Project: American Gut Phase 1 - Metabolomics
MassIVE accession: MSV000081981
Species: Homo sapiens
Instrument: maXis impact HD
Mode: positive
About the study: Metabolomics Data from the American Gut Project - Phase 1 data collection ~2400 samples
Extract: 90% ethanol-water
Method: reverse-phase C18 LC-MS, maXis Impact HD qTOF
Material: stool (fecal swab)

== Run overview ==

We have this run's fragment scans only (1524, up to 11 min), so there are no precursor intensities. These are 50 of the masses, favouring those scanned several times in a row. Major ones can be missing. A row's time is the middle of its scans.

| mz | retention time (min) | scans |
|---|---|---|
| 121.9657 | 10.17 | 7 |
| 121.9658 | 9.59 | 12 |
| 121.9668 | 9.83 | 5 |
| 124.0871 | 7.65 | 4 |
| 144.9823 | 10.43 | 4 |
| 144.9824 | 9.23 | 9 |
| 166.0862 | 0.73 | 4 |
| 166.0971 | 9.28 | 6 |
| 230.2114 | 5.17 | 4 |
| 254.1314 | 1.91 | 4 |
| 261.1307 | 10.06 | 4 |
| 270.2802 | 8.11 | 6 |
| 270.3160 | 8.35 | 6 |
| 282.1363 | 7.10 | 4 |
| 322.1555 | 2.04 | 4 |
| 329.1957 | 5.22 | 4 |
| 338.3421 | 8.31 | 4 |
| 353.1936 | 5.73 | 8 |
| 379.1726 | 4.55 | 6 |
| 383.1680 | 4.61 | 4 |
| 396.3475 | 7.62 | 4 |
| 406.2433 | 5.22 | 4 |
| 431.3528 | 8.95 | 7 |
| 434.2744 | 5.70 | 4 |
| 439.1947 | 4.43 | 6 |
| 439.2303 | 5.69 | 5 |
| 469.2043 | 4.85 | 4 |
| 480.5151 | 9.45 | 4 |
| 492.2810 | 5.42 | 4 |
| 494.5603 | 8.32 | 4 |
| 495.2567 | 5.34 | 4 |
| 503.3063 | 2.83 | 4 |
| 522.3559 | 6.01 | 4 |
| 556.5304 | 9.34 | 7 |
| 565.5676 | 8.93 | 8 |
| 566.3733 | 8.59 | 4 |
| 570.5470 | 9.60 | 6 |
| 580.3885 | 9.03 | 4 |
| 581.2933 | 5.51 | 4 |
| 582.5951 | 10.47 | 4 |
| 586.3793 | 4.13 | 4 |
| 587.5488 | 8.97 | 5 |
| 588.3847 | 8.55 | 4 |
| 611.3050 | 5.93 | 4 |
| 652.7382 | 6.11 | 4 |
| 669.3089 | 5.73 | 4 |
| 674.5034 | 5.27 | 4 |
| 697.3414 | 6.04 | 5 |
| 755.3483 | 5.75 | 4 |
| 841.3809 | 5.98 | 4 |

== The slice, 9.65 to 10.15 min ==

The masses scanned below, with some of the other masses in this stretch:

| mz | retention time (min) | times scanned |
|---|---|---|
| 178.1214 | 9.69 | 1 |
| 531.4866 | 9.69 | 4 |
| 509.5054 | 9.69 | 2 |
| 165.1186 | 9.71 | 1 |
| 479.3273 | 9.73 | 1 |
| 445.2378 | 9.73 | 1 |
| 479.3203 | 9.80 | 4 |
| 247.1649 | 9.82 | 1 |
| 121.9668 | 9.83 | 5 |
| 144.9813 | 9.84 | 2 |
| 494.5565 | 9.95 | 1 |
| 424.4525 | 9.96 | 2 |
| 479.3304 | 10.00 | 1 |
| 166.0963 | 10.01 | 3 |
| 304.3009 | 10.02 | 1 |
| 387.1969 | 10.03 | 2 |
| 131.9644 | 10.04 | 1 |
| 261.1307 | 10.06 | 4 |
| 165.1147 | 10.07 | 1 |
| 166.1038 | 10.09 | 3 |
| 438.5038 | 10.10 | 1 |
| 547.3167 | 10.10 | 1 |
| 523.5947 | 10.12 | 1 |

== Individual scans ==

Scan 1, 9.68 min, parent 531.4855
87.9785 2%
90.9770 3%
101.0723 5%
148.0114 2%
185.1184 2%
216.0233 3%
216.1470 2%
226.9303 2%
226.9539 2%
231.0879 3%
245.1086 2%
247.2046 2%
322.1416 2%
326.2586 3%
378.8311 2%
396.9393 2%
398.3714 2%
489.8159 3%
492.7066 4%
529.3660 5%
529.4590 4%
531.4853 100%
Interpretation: Ion formula probably C32H64N2NaO2+. Another ion of the same compound would help confirm this.

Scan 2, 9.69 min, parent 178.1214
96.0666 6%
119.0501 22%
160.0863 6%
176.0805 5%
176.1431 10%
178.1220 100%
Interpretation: The ion is C11H16NO+. This scan alone may not settle the call.

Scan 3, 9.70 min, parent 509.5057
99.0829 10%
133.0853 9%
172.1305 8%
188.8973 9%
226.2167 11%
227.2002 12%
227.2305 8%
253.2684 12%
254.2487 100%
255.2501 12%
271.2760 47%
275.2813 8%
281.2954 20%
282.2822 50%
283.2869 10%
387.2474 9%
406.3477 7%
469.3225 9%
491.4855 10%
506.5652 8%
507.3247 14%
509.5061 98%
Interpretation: Ion formula probably C32H65N2O2+. This scan alone may not settle the call.

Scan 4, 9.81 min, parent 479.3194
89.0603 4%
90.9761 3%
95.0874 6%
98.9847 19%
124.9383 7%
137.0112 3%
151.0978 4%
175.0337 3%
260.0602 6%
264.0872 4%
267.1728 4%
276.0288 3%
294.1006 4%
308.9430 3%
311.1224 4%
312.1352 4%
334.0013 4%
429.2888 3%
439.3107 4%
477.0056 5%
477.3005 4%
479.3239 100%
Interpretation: Fragments with one fitting formula: 89.0603 C4H9O2+.

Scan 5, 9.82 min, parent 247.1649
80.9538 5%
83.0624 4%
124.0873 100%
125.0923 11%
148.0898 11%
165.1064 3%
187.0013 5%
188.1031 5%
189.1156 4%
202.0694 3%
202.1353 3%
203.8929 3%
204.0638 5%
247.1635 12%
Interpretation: Ion formula probably C12H19N6+. This scan alone may not settle the call. Confidence 0.76.
Peaks:
  247.1635 C12H19N6+ precursor
  124.0873 C6H10N3+

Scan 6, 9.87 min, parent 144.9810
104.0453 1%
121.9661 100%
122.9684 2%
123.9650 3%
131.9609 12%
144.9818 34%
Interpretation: Reads as inorganic or metal-containing ion. Confidence 0.80.

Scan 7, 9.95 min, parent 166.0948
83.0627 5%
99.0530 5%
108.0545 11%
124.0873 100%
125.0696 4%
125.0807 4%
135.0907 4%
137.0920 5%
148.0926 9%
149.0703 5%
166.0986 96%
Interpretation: Likely formula C8H11N3O ([M+H]+, ion C8H12N3O+). Confidence 0.86.
Possible structures for C8H11N3O [M+H]+ (probability):
  0.08 CC(=O)Nc1ccc(C)c(N)n1 (in silico)
  0.04 CC(=O)Nc1cc(C)cc(N)n1 (in silico)
  0.03 CC(=O)Nc1nc(N)ccc1C (in silico)
  0.85 not listed
Peaks:
  166.0986 C8H12N3O+ precursor
  149.0703 C8H9N2O+ (loss of NH3)
  124.0873 C6H10N3+ (loss of C2H2O)
  108.0545 C5H6N3+ (loss of C3H6O)

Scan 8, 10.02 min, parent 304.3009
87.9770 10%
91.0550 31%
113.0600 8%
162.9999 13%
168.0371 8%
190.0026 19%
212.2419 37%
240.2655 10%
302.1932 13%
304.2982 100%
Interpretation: Ion formula probably C21H38N+. This scan alone may not settle the call.

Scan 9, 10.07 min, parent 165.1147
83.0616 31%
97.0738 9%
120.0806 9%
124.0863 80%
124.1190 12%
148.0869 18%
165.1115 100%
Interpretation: Precursor loses NH3 to 148.0869. Fragments with one fitting formula: 124.0863 C6H10N3+, 120.0806 C8H10N+.

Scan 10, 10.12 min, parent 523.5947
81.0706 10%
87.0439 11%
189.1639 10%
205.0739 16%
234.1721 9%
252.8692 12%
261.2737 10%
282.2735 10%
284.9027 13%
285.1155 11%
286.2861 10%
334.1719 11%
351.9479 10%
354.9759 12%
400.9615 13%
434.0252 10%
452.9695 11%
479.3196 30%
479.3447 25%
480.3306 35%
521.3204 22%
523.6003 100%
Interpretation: Fragments with one fitting formula: 87.0439 C4H7O2+, 81.0706 C6H9+.

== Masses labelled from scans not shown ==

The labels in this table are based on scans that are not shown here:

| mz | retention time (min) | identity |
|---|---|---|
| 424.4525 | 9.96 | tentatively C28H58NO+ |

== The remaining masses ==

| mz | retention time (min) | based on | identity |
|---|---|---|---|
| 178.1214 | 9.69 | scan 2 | probably C11H16NO+ |
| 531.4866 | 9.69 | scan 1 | tentatively C32H64N2NaO2+ |
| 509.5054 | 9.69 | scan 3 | tentatively C32H65N2O2+ |
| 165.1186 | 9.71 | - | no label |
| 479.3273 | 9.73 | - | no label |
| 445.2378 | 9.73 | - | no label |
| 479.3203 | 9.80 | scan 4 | no label |
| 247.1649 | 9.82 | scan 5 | tentatively C12H19N6+ |
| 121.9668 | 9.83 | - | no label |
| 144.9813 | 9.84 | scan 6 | probably an inorganic or metal-containing ion |
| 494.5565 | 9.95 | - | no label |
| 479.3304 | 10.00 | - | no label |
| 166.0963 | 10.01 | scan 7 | probably C8H11N3O [M+H]+ |
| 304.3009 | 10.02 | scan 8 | tentatively C21H38N+ |
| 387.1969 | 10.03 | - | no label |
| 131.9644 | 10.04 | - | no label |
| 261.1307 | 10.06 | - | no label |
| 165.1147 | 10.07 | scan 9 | no label |
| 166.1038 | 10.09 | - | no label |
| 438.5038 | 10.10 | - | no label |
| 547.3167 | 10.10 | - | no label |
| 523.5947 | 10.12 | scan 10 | no label |